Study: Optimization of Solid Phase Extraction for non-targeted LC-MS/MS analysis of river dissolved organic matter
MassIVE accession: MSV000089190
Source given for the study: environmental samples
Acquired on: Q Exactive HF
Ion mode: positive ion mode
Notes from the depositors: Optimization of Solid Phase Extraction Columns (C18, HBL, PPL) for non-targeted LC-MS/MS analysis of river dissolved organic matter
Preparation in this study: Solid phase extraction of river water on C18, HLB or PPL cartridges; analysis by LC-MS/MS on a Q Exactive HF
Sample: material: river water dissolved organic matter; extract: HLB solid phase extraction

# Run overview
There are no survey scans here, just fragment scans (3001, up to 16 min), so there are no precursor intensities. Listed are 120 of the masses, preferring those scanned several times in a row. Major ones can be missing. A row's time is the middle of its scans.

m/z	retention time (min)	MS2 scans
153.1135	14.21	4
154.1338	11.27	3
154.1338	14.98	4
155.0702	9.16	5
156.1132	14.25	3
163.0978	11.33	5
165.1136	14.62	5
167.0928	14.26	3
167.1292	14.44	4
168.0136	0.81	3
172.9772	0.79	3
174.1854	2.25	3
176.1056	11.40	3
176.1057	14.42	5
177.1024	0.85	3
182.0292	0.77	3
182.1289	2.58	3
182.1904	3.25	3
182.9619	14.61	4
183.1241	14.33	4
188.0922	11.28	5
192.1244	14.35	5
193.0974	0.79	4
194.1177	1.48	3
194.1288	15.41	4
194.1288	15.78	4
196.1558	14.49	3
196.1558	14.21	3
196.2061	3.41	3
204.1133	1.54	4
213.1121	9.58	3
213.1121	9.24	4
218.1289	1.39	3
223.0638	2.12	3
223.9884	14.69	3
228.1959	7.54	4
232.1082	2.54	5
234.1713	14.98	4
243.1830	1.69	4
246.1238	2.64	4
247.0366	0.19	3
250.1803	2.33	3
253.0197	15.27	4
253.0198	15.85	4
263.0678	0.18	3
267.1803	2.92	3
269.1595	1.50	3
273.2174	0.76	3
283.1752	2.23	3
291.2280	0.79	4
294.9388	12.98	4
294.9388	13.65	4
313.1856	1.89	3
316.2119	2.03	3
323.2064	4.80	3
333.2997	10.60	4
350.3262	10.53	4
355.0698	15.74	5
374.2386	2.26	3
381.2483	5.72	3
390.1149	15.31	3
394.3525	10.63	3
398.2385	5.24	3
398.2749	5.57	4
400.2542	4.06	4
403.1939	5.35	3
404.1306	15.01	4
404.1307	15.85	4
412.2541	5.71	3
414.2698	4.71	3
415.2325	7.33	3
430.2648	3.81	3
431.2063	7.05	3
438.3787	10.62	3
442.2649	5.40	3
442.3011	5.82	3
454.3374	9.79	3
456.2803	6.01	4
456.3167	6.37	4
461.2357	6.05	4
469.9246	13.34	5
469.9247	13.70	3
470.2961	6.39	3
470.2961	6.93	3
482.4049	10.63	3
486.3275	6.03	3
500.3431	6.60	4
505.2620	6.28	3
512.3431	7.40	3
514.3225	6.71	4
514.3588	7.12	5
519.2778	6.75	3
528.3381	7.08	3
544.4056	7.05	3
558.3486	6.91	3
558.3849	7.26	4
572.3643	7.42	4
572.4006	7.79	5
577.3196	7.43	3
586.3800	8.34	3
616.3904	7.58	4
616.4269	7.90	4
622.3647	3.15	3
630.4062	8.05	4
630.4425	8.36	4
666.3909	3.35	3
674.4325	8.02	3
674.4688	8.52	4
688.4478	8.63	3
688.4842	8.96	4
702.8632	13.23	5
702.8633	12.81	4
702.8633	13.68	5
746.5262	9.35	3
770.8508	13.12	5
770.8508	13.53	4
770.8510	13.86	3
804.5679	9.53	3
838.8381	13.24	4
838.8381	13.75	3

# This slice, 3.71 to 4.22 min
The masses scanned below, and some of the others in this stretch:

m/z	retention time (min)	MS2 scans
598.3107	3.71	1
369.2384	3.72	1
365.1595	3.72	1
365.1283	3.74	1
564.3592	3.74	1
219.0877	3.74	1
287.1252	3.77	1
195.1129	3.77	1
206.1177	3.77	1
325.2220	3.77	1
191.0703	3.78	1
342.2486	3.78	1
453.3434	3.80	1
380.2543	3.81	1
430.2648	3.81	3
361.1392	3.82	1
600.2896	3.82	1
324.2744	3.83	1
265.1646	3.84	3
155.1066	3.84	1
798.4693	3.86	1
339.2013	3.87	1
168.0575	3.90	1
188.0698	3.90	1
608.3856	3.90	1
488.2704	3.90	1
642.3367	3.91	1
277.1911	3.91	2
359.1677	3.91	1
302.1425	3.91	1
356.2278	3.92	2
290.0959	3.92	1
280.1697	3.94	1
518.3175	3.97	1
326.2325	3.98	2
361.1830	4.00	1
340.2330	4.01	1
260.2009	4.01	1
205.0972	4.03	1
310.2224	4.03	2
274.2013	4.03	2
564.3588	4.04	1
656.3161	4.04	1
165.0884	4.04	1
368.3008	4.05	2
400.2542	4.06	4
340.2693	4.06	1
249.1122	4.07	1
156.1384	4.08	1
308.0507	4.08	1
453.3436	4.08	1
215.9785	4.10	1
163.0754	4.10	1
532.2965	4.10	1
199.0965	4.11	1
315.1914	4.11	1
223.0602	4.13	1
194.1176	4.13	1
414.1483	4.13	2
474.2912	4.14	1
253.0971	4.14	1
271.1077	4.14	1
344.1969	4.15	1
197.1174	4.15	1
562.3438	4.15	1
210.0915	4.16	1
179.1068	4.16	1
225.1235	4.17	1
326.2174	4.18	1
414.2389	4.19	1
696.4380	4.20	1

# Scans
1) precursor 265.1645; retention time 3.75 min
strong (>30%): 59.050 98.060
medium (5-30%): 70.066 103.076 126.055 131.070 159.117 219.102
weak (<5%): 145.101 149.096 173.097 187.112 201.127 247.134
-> C12H25O6+; most likely C12H24O6 as [M+H]+. No structure assigned. Some main peaks are unassigned, so the spectrum may be mixed.

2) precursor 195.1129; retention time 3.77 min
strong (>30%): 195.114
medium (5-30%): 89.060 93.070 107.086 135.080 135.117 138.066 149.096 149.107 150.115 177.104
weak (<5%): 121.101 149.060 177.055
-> Composition C10H15N2O2+; not identified further. (p = 0.97).
Assigned peaks:
195.114 = C10H15N2O2+ (precursor)
150.115 = C9H14N2+•
149.107 = C9H13N2+ (CH2O2 lost)
149.060 = C9H9O2+ (CH6N2 lost)
135.080 = C9H11O+ (CH4N2O lost)
121.101 = C9H13+ (CH2N2O2 lost)
107.086 = C8H11+ (C2H4N2O2 lost)
93.070 = C7H9+ (C3H6N2O2 lost)

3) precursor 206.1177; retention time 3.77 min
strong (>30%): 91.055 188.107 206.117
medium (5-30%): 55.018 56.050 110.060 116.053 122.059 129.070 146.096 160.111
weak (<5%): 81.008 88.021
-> Composition C12H16NO2+; not identified further. (p = 0.99).
Assigned peaks:
206.117 = C12H16NO2+ (precursor)
188.107 = C12H14NO+ (H2O lost)
129.070 = C10H9+ (C2H7NO2 lost)
110.060 = C6H8NO+ (C6H8O lost)
91.055 = C7H7+ (C5H9NO2 lost)
56.050 = C3H6N+ (C9H10O2 lost)
55.018 = C3H3O+ (C9H13NO lost)

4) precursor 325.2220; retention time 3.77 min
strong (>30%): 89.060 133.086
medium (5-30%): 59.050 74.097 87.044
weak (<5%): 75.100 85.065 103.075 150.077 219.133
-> C15H33O7+; most likely C15H32O7 as [M+H]+. No structure assigned. (p = 0.96).
Assigned peaks:
133.086 = C6H13O3+ (C9H20O4 lost)
89.060 = C4H9O2+
87.044 = C4H7O2+
59.050 = C3H7O+
Chance of each structure for C15H32O7 [M+H]+:
OCCCOCCCOCCCOCCOCCOCCO (in silico) (0.13)
CC(O)COC(C)COC(C)COCCOCCOCCO (in silico) (0.07)
none of these (0.80)

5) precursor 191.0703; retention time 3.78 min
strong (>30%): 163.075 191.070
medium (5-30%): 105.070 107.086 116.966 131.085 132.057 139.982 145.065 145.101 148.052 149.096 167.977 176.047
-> Composition C11H11O3+; not identified further. (p = 1.00).
Assigned peaks:
191.070 = C11H11O3+ (precursor)
163.075 = C10H11O2+ (CO lost)
148.052 = C9H8O2+•
145.065 = C10H9O+ (CH2O2 lost)
107.086 = C8H11+ (C3O3 lost)
105.070 = C8H9+ (C3H2O3 lost)

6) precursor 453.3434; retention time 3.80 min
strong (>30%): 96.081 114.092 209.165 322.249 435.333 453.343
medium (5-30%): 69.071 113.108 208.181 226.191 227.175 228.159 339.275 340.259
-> Composition C24H45N4O4+; not identified further. (p = 0.99).
Assigned peaks:
453.343 = C24H45N4O4+ (precursor)
435.333 = C24H43N4O3+ (H2O lost)
340.259 = C18H34N3O3+ (C6H11NO lost)
322.249 = C18H32N3O2+ (C6H13NO2 lost)
228.159 = C12H22NO3+
227.175 = C12H23N2O2+
226.191 = C12H24N3O+
209.165 = C12H21N2O+
208.181 = C12H22N3+
114.092 = C6H12NO+
113.108 = C6H13N2+
96.081 = C6H10N+
69.071 = C5H9+

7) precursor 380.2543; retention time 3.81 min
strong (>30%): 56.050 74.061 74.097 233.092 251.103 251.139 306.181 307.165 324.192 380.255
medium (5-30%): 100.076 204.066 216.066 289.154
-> C20H33N3O4, seen as [M+H]+. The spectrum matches Celiprolol, CCN(CC)C(=O)Nc1ccc(OCC(O)CNC(C)(C)C)c(C(C)=O)c1 (MSI level 2).
Assigned peaks:
380.255 = C20H34N3O4+ (precursor)
324.192 = C16H26N3O4+ (*NCC(O)COc1ccc(NC(=O)N(CC)CC)cc1C(C)=O)
307.165 = C16H23N2O4+ (C4H11N lost)
306.181 = C16H24N3O3+ (C4H10O lost)
251.139 = C13H19N2O3+ (*Oc1ccc(NC(=O)N(CC)CC)cc1C(C)=O)
251.103 = C12H15N2O4+ (C8H19N lost)
204.066 = C11H10NO3+
100.076 = C5H10NO+ (*C(=O)N(CC)CC)
74.097 = C4H12N+
74.061 = C3H8NO+
56.050 = C3H6N+

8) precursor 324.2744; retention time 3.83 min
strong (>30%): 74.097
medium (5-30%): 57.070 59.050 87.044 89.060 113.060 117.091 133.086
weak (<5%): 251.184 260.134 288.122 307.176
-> Ion formula probably C16H38NO5+. (p = 0.66).
Assigned peaks:
133.086 = C6H13O3+
117.091 = C6H13O2+
113.060 = C6H9O2+
89.060 = C4H9O2+
87.044 = C4H7O2+
59.050 = C3H7O+
57.070 = C4H9+

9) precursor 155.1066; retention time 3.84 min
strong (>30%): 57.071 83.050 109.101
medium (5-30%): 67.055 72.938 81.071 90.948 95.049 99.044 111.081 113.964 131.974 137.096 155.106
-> C9H15O2+; most likely C9H14O2 as [M+H]+. No structure assigned. (p = 0.83).
Assigned peaks:
155.106 = C9H15O2+ (precursor)
137.096 = C9H13O+ (H2O lost)
111.081 = C7H11O+ (C2H4O lost)
109.101 = C8H13+ (CH2O2 lost)
99.044 = C5H7O2+ (C4H8 lost)
95.049 = C6H7O+ (C3H8O lost)
83.050 = C5H7O+ (C4H8O lost)
81.071 = C6H9+ (C3H6O2 lost)
67.055 = C5H7+ (C4H8O2 lost)
57.071 = C4H9+ (C5H6O2 lost)

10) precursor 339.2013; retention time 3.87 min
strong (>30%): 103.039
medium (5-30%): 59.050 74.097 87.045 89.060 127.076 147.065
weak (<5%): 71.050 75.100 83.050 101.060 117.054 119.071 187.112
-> C15H31O8+; most likely C15H30O8 as [M+H]+. No structure assigned. (p = 0.95).
Assigned peaks:
147.065 = C6H11O4+ (C9H20O4 lost)
127.076 = C7H11O2+
119.071 = C5H11O3+
103.039 = C4H7O3+
89.060 = C4H9O2+
87.045 = C4H7O2+
59.050 = C3H7O+

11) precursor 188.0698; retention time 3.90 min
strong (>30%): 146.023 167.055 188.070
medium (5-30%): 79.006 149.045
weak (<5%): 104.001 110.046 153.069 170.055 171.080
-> Deethylatrazine, CC(C)Nc1nc(N)nc(Cl)n1; C6H10ClN5, [M+H]+. No standard was run. (p = 0.90).
Chance of each structure for C6H10ClN5 [M+H]+:
Deethylatrazine, CC(C)Nc1nc(N)nc(Cl)n1 (0.90)
none of these (0.10)

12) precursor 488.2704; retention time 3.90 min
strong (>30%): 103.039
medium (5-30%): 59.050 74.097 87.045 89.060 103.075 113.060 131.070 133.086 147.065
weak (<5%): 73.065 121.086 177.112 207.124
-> C20H42NO12+; most likely C20H38O12 as [M+NH4]+. No structure assigned. (p = 0.96).
Assigned peaks:
177.112 = C8H17O4+
147.065 = C6H11O4+
133.086 = C6H13O3+
131.070 = C6H11O3+
113.060 = C6H9O2+
103.075 = C5H11O2+
103.039 = C4H7O3+
89.060 = C4H9O2+
87.045 = C4H7O2+
59.050 = C3H7O+
Chance of each structure for C20H38O12 [M+NH4]+:
COC(=O)CCOCCOCCOCCOCCOCCOCCOCCOCC(=O)O (0.25)
CC(=O)OCCOCCOCCOCCOCCOCCOCCOCCOCC(=O)O (0.17)
O=CCOCCOCCOCCOCCOCCOCCOCCOCCOCC(=O)O (in silico) (0.03)
none of these (0.55)

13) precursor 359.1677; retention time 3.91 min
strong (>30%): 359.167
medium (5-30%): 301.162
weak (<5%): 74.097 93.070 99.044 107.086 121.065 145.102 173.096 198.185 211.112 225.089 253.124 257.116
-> C15H28NaO8+; most likely C15H28O8 as [M+Na]+. No structure assigned. This ion alone may not settle the call. (p = 0.72).
Assigned peaks:
359.167 = C15H28NaO8+ (precursor)
301.162 = C13H26NaO6+ (C2H2O2 lost)
173.096 = C12H13O+
145.102 = C11H13+
121.065 = C8H9O+
107.086 = C8H11+
99.044 = C5H7O2+
93.070 = C7H9+

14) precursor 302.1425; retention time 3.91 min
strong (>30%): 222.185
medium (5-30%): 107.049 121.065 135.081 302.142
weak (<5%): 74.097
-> Level 2: Tapentadol O-sulfate | C14H23NO4S | [M+H]+ | CCC(c1cccc(OS(=O)(=O)O)c1)C(C)CN(C)C.
Assigned peaks:
302.142 = C14H24NO4S+ (precursor)
222.185 = C14H24NO+ (*Oc1cccc(C(CC)C(C)CN(C)C)c1)
135.081 = C9H11O+ (C5H13NO3S lost)
121.065 = C8H9O+ (C6H15NO3S lost)
107.049 = C7H7O+ (C7H17NO3S lost)

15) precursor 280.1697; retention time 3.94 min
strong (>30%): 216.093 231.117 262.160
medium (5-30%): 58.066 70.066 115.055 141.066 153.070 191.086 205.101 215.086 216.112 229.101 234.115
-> Likely E-10-Hydroxynortriptyline, CNCCC=C1c2ccccc2CC(O)c2ccccc21 (C19H21NO, [M+H]+). (p = 0.74).
Assigned peaks:
262.160 = C19H20N+ (H2O lost)
231.117 = C18H15+
216.093 = C17H12+•
205.101 = C16H13+ (C3H9NO lost)
191.086 = C15H11+ (C4H11NO lost)
153.070 = C12H9+ (C7H13NO lost)
115.055 = C9H7+ (C10H15NO lost)
70.066 = C4H8N+
58.066 = C3H8N+
Chance of each structure for C19H21NO [M+H]+:
E-10-Hydroxynortriptyline, CNCCC=C1c2ccccc2CC(O)c2ccccc21 (0.74)
none of these (0.26)

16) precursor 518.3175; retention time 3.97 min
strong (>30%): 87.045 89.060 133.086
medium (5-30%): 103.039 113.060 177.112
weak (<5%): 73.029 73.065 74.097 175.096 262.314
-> C22H48NO12+; most likely C22H44O12 as [M+NH4]+. No structure assigned. (p = 0.96).
Assigned peaks:
177.112 = C8H17O4+
133.086 = C6H13O3+
113.060 = C6H9O2+
103.039 = C4H7O3+
89.060 = C4H9O2+
87.045 = C4H7O2+
Chance of each structure:
COC(=O)CCOCCOCCOCCOCCOCCOCCOCCOCCOCCO as [M+NH4]+ (0.10)
OCCOCCOCCOCCOCCOC=COCCOCCOCCOCCOCCO as [M+NH4]+ (in silico) (0.07)
NOCCOCCOCCOCCOCCOCCOCCOCCOCCOCCOCCO as [M+H]+ (0.03)
none of these (0.80)

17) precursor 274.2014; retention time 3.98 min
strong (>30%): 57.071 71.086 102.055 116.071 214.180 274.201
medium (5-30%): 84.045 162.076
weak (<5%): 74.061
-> C14H28NO4+; most likely C14H27NO4 as [M+H]+. No structure assigned. (p = 0.97).
Assigned peaks:
274.201 = C14H28NO4+ (precursor)
214.180 = C12H24NO2+ (C2H4O2 lost)
162.076 = C6H12NO4+ (C8H16 lost)
116.071 = C5H10NO2+ (C9H18O2 lost)
102.055 = C4H8NO2+ (C10H20O2 lost)
84.045 = C4H6NO+ (C10H22O3 lost)
74.061 = C3H8NO+
71.086 = C5H11+
57.071 = C4H9+
Chance of each structure for C14H27NO4 [M+H]+:
3-[2-carboxyethyl(octyl)amino]propanoic acid, CCCCCCCCN(CCC(=O)O)CCC(=O)O (0.36)
3-[2-carboxyethyl(2-ethylhexyl)amino]propanoic acid, CCCCC(CC)CN(CCC(=O)O)CCC(=O)O (0.18)
none of these (0.46)

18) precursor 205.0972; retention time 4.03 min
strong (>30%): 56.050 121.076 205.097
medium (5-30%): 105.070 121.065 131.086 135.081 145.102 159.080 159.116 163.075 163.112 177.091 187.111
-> Tentatively 4-hydroxyantipyrine, Cc1c(O)c(=O)n(-c2ccccc2)n1C or a related isomer (C11H12N2O2, [M+H]+). (p = 0.68).
Assigned peaks:
205.097 = C11H13N2O2+ (precursor)
163.075 = C10H11O2+ (CH2N2 lost)
135.081 = C9H11O+ (C2H2N2O lost)
131.086 = C10H11+ (CH2N2O2 lost)
121.076 = C7H9N2+ (C4H4O2 lost)
121.065 = C8H9O+ (C3H4N2O lost)
105.070 = C8H9+ (C3H4N2O2 lost)
56.050 = C3H6N+ (C8H7NO2 lost)
Chance of each structure for C11H12N2O2 [M+H]+:
4-hydroxyantipyrine, Cc1c(O)c(=O)n(-c2ccccc2)n1C (0.33)
none of these (0.67)

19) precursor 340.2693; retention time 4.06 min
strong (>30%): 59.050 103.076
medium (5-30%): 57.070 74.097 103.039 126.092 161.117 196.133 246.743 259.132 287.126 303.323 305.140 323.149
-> Composition C16H38NO6+; not identified further. (p = 0.95).
Assigned peaks:
161.117 = C8H17O3+
103.076 = C5H11O2+
103.039 = C4H7O3+
59.050 = C3H7O+
57.070 = C4H9+

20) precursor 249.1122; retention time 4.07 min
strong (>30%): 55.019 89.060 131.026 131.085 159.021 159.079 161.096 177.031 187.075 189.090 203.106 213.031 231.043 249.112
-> Composition C14H17O4+; not identified further. (p = 1.00).
Assigned peaks:
249.112 = C14H17O4+ (precursor)
203.106 = C13H15O2+ (CH2O2 lost)
189.090 = C12H13O2+ (C2H4O2 lost)
161.096 = C11H13O+ (C3H4O3 lost)
131.085 = C10H11+ (C4H6O4 lost)
55.019 = C3H3O+ (C11H14O3 lost)

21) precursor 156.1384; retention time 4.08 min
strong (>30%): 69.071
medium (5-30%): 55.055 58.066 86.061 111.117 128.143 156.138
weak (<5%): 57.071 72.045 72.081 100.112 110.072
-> C9H18NO+; most likely C9H17NO as [M+H]+. No structure assigned. (p = 0.93).
Assigned peaks:
156.138 = C9H18NO+ (precursor)
128.143 = C8H18N+ (CO lost)
111.117 = C8H15+ (CH3NO lost)
86.061 = C4H8NO+ (C5H10 lost)
69.071 = C5H9+ (C4H9NO lost)
58.066 = C3H8N+ (C6H10O lost)
55.055 = C4H7+ (C5H11NO lost)

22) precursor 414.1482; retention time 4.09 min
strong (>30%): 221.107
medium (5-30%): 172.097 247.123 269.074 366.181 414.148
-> C21H24N3O4S+; most likely C21H23N3O4S as [M+H]+. No structure assigned. (p = 0.98).
Assigned peaks:
414.148 = C21H24N3O4S+ (precursor)
366.181 = C21H24N3O3+ (OS lost)
269.074 = C15H13N2OS+ (C6H11NO3 lost)
247.123 = C17H15N2+ (C4H9NO4S lost)
221.107 = C15H13N2+ (C6H11NO4S lost)
172.097 = C8H14NO3+
Chance of each structure for C21H23N3O4S [M+H]+:
O=C(O)COCCN1CCN(C2=Nc3ccccc3S(=O)c3ccccc32)CC1 (in silico) (0.20)
none of these (0.80)

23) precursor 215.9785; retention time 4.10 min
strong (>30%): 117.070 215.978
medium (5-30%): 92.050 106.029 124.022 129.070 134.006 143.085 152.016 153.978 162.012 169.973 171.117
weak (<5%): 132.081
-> Tentatively 2-Benzothiazolesulfonic acid, O=S(=O)(O)c1nc2ccccc2s1 (C7H5NO3S2, [M+H]+). (p = 0.56).
Assigned peaks:
215.978 = C7H6NO3S2+ (precursor)
169.973 = C6H4NOS2+ (CH2O2 lost)
153.978 = C6H4NS2+ (CH2O3 lost)
152.016 = C7H6NOS+ (O2S lost)
134.006 = C7H4NS+ (H2O3S lost)
124.022 = C6H6NS+ (CO3S lost)
106.029 = C6H4NO+ (CH2O2S2 lost)
92.050 = C6H6N+ (CO3S2 lost)
Chance of each structure for C7H5NO3S2 [M+H]+:
2-Benzothiazolesulfonic acid, O=S(=O)(O)c1nc2ccccc2s1 (0.56)
none of these (0.44)

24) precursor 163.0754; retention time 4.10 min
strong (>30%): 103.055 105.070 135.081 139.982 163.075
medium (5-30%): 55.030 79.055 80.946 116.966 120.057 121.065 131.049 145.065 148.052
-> Composition C10H11O2+; not identified further. Possibly formed in the source. (p = 1.00).
Assigned peaks:
163.075 = C10H11O2+ (precursor)
148.052 = C9H8O2+•
145.065 = C10H9O+ (H2O lost)
135.081 = C9H11O+ (CO lost)
131.049 = C9H7O+ (CH4O lost)
121.065 = C8H9O+ (C2H2O lost)
120.057 = C8H8O+•
105.070 = C8H9+ (C2H2O2 lost)
103.055 = C8H7+ (C2H4O2 lost)
79.055 = C6H7+ (C4H4O2 lost)

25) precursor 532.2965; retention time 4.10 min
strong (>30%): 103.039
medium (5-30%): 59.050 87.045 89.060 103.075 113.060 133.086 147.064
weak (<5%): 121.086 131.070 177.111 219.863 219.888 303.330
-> C22H46NO13+; most likely C22H42O13 as [M+NH4]+. No structure assigned. (p = 0.95).
Assigned peaks:
133.086 = C6H13O3+
131.070 = C6H11O3+
113.060 = C6H9O2+
103.075 = C5H11O2+
103.039 = C4H7O3+
89.060 = C4H9O2+
87.045 = C4H7O2+
59.050 = C3H7O+
Chance of each structure for C22H42O13 [M+NH4]+:
COC(=O)CCOCCOCCOCCOCCOCCOCCOCCOCCOCC(=O)O (0.21)
O=CCOCCOCCOCCOCCOCCOCCOCCOCCOCCOCC(=O)O (0.18)
COC(=O)COCCOCCOCCOCCOCCOCCOCCOCCOCC(=O)OC (0.06)
CC(=O)OCCOCCOCCOCCOCCOCCOCCOCCOCCOCC(=O)O (0.06)
none of these (0.49)

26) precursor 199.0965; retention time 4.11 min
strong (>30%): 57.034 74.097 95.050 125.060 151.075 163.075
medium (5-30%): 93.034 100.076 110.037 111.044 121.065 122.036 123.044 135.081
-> [M+H]+ of C10H14O4; probably Guaifenesin, COc1ccccc1OCC(O)CO or a near isomer. (p = 0.77).
Assigned peaks:
163.075 = C10H11O2+ (2 H2O lost)
151.075 = C9H11O2+ (CH4O2 lost)
135.081 = C9H11O+ (CH2O2 + H2O lost)
125.060 = C7H9O2+ (C3H6O2 lost)
123.044 = C7H7O2+ (C3H8O2 lost)
122.036 = C7H6O2+•
121.065 = C8H9O+ (C2H6O3 lost)
111.044 = C6H7O2+ (C4H8O2 lost)
110.037 = C6H6O2+•
95.050 = C6H7O+ (C4H8O3 lost)
93.034 = C6H5O+ (C4H10O3 lost)
57.034 = C3H5O+ (C7H10O3 lost)
Chance of each structure for C10H14O4 [M+H]+:
Guaifenesin, COc1ccccc1OCC(O)CO (0.49)
1-(2-methoxyphenoxy)propane-1,1-diol, CCC(O)(O)Oc1ccccc1OC (0.03)
none of these (0.48)

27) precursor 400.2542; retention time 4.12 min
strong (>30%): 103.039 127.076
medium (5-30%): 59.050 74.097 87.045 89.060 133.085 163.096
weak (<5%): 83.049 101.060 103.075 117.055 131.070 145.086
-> C17H38NO9+; most likely C17H34O9 as [M+NH4]+. No structure assigned. (p = 0.97).
Assigned peaks:
163.096 = C7H15O4+
133.085 = C6H13O3+
131.070 = C6H11O3+
127.076 = C7H11O2+
117.055 = C5H9O3+
103.075 = C5H11O2+
103.039 = C4H7O3+
101.060 = C5H9O2+
89.060 = C4H9O2+
87.045 = C4H7O2+
59.050 = C3H7O+

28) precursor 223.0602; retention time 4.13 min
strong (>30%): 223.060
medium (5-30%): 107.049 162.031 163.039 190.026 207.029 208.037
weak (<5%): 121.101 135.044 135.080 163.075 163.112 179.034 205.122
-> C11H11O5+; most likely C11H10O5 as [M+H]+. No structure assigned. (p = 0.99).
Assigned peaks:
223.060 = C11H11O5+ (precursor)
208.037 = C10H8O5+•
207.029 = C10H7O5+ (CH4 lost)
190.026 = C10H6O4+•
179.034 = C9H7O4+ (C2H4O lost)
163.039 = C9H7O3+ (C2H4O2 lost)
162.031 = C9H6O3+•
135.080 = C9H11O+ (C2O4 lost)
135.044 = C8H7O2+ (C3H4O3 lost)
107.049 = C7H7O+ (C4H4O4 lost)
Chance of each structure for C11H10O5 [M+H]+:
Fraxidin, COc1cc2ccc(=O)oc2c(O)c1OC (0.06)
Isofraxidin, COc1cc2ccc(=O)oc2c(OC)c1O (0.05)
6-hydroxy-7,8-dimethoxycoumarin, COc1c(O)cc2ccc(=O)oc2c1OC (0.03)
none of these (0.86)

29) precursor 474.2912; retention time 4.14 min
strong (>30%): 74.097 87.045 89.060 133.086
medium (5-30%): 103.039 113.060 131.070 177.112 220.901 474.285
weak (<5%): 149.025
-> Composition C20H44NO11+; not identified further. (p = 0.96).
Assigned peaks:
177.112 = C8H17O4+
133.086 = C6H13O3+
131.070 = C6H11O3+
113.060 = C6H9O2+
103.039 = C4H7O3+
89.060 = C4H9O2+
87.045 = C4H7O2+

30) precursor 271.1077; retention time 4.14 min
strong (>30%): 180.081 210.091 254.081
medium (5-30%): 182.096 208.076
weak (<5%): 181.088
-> C15H14N2O3, seen as [M+H]+. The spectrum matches 10,11-Dihydro-10,11-dihydroxycarbamazepine, NC(=O)N1c2ccccc2C(O)C(O)c2ccccc21 (MSI level 2).
Assigned peaks:
254.081 = C15H12NO3+ (NH3 lost)
210.091 = C14H12NO+ (CH3NO2 lost)
208.076 = C14H10NO+ (CH5NO2 lost)
182.096 = C13H12N+ (C2H3NO3 lost)
180.081 = C13H10N+ (C2H5NO3 lost)

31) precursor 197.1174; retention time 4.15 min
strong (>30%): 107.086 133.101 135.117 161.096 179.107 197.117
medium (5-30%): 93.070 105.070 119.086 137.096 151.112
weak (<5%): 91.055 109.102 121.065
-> [M+H]+, C11H16O3, CC1(C)CC(O)CC2(C)OC(=O)C=C12, Loliolide [level 2].
Assigned peaks:
197.117 = C11H17O3+ (precursor)
179.107 = C11H15O2+ (H2O lost)
161.096 = C11H13O+ (2 H2O lost)
151.112 = C10H15O+ (CH2O2 lost)
137.096 = C9H13O+ (C2H4O2 lost)
135.117 = C10H15+ (CH2O3 lost)
133.101 = C10H13+ (CH2O2 + H2O lost)
121.065 = C8H9O+ (C3H8O2 lost)
119.086 = C9H11+ (C2H6O3 lost)
109.102 = C8H13+ (C3H4O3 lost)
107.086 = C8H11+ (C3H6O3 lost)
105.070 = C8H9+ (C3H8O3 lost)
93.070 = C7H9+ (C4H8O3 lost)
91.055 = C7H7+ (C4H10O3 lost)

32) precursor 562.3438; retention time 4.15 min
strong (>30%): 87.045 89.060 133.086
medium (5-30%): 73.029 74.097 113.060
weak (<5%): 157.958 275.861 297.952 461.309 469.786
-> C24H52NO13+; most likely C24H48O13 as [M+NH4]+. No structure assigned. This scan alone may not settle the call. (p = 0.87).
Assigned peaks:
133.086 = C6H13O3+
113.060 = C6H9O2+
89.060 = C4H9O2+
87.045 = C4H7O2+
73.029 = C3H5O2+
Chance of each structure for C24H48O13 [M+NH4]+:
COC(=O)CCOCCOCCOCCOCCOCCOCCOCCOCCOCCOCCO (0.33)
O=C(O)CCCOCCOCCOCCOCCOCCOCCOCCOCCOCCOCCO (in silico) (0.03)
none of these (0.64)

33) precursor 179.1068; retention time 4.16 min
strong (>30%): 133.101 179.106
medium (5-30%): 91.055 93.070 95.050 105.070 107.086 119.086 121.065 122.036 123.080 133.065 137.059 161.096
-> Elutes with scan 31, and the two masses fit one molecule, C11H16O3, as [M+H]+ there and [M+H-H2O]+ here. The ion is then C11H15O2+.
Assigned peaks:
179.106 = C11H15O2+ (precursor)
161.096 = C11H13O+ (H2O lost)
137.059 = C8H9O2+ (C3H6 lost)
133.101 = C10H13+ (CH2O2 lost)
133.065 = C9H9O+ (C2H6O lost)
123.080 = C8H11O+ (C3H4O lost)
122.036 = C7H6O2+•
121.065 = C8H9O+ (C3H6O lost)
119.086 = C9H11+ (C2H4O2 lost)
107.086 = C8H11+ (C3H4O2 lost)
105.070 = C8H9+ (C3H6O2 lost)
95.050 = C6H7O+ (C5H8O lost)
93.070 = C7H9+ (C4H6O2 lost)
91.055 = C7H7+ (C4H8O2 lost)
Chance of each structure:
Loliolide, CC1(C)CC(O)CC2(C)OC(=O)C=C12 as [M+H-H2O]+ (0.19)
4a,7-dimethyl-6,8a-dihydro-5H-chromen-2-one, CC1=CC2OC(=O)C=CC2(C)CC1 as [M+H]+ (0.04)
none of these (0.77)

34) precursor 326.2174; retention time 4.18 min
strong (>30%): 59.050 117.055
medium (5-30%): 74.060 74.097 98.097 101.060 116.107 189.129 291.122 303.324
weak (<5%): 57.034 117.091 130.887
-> C14H32NO7+; most likely C14H28O7 as [M+NH4]+. No structure assigned. (p = 0.90).
Assigned peaks:
117.091 = C6H13O2+
117.055 = C5H9O3+
101.060 = C5H9O2+
59.050 = C3H7O+

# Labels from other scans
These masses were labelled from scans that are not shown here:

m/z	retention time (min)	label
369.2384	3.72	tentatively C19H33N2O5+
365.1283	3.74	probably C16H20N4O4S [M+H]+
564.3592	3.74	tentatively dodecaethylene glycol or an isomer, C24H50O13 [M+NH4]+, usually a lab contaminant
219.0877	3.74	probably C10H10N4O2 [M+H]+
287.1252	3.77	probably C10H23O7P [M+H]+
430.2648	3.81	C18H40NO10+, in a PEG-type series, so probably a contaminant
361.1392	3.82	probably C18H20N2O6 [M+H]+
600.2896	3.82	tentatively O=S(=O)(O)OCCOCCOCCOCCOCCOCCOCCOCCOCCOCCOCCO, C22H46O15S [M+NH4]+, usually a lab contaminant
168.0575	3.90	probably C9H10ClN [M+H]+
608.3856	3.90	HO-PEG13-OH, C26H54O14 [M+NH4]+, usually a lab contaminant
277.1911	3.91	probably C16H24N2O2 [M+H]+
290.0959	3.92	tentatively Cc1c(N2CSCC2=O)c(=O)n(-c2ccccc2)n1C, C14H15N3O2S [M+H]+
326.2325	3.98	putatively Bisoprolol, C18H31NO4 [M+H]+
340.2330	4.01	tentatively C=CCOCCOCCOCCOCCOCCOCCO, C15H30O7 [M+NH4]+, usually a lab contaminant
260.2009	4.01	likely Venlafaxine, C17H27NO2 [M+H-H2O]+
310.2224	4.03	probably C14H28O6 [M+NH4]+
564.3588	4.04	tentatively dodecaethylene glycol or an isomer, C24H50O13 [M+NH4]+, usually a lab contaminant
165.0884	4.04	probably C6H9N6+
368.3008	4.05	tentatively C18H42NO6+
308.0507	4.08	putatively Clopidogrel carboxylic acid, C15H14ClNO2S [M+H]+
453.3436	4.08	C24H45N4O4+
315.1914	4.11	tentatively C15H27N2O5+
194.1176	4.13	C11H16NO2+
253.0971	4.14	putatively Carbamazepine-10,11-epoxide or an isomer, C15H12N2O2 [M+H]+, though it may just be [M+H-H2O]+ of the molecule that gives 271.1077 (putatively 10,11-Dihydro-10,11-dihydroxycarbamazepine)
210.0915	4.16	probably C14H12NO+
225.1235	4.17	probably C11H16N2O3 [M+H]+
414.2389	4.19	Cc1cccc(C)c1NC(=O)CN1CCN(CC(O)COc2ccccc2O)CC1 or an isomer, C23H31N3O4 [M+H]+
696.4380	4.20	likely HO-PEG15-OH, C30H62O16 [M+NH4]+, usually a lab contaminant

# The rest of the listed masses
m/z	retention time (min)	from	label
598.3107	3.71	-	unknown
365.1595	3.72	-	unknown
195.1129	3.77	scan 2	C10H15N2O2+
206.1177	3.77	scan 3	C12H16NO2+
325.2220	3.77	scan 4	probably C15H32O7 [M+H]+
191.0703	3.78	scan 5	C11H11O3+
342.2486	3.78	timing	probably [M+NH4]+ of the molecule that gives 325.2220 (C15H32O7)
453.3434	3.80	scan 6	C24H45N4O4+
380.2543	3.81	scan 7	putatively Celiprolol, C20H33N3O4 [M+H]+
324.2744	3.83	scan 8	tentatively C16H38NO5+
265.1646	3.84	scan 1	probably C12H24O6 [M+H]+ (the spectrum may be mixed)
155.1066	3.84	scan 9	probably C9H14O2 [M+H]+
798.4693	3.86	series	probably an ethoxylated polymer, in a series 44.026 Da apart in neutral mass
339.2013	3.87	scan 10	probably C15H30O8 [M+H]+
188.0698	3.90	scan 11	Deethylatrazine, C6H10ClN5 [M+H]+
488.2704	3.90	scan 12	probably C20H38O12 [M+NH4]+
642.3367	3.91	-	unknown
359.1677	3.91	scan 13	probably C15H28O8 [M+Na]+
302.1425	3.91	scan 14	putatively Tapentadol O-sulfate, C14H23NO4S [M+H]+
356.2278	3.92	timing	probably [M+NH4]+ of the molecule that gives 339.2013 (C15H30O8)
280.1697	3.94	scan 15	likely E-10-Hydroxynortriptyline, C19H21NO [M+H]+
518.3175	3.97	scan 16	probably C22H44O12 [M+NH4]+, in a PEG-type series, so probably a contaminant
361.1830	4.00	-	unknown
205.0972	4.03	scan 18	tentatively 4-hydroxyantipyrine or an isomer, C11H12N2O2 [M+H]+
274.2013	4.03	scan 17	probably C14H27NO4 [M+H]+
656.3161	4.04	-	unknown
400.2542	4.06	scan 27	probably C17H34O9 [M+NH4]+, in a PEG-type series, so probably a contaminant
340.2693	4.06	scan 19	C16H38NO6+
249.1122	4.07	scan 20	C14H17O4+
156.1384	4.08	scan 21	probably C9H17NO [M+H]+
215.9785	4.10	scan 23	tentatively 2-Benzothiazolesulfonic acid, C7H5NO3S2 [M+H]+, usually a lab contaminant
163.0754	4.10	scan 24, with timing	probably [M+H-2H2O]+ of the molecule that gives 199.0965 (likely Guaifenesin or an isomer)
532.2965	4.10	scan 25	probably C22H42O13 [M+NH4]+
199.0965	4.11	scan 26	likely Guaifenesin or an isomer, C10H14O4 [M+H]+
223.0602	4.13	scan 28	probably C11H10O5 [M+H]+
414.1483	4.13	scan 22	probably C21H23N3O4S [M+H]+
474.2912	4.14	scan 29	C20H44NO11+, in a PEG-type series, so probably a contaminant
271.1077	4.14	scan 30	putatively 10,11-Dihydro-10,11-dihydroxycarbamazepine, C15H14N2O3 [M+H]+
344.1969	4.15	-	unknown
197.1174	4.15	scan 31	putatively Loliolide, C11H16O3 [M+H]+
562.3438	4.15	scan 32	probably C24H48O13 [M+NH4]+, in a PEG-type series, so probably a contaminant
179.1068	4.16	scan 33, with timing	probably [M+H-H2O]+ of the molecule that gives 197.1174 (putatively Loliolide)
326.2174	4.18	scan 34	probably C14H28O7 [M+NH4]+, in a PEG-type series, so probably a contaminant

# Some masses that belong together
- At 3.77 min, 2 masses probably come from one molecule, C15H32O7: 325.2220 [M+H]+ and 342.2486 [M+NH4]+.
- At 3.87 min, 2 masses probably come from one molecule, C15H30O8: 339.2013 [M+H]+ and 356.2278 [M+NH4]+.
- At 4.11 min, 2 masses probably come from one molecule, likely Guaifenesin or an isomer (C10H14O4): 199.0965 [M+H]+ and 163.0754 [M+H-2H2O]+.
- At 4.15 min, 2 masses probably come from one molecule, putatively Loliolide (C11H16O3): 197.1174 [M+H]+ and 179.1068 [M+H-H2O]+.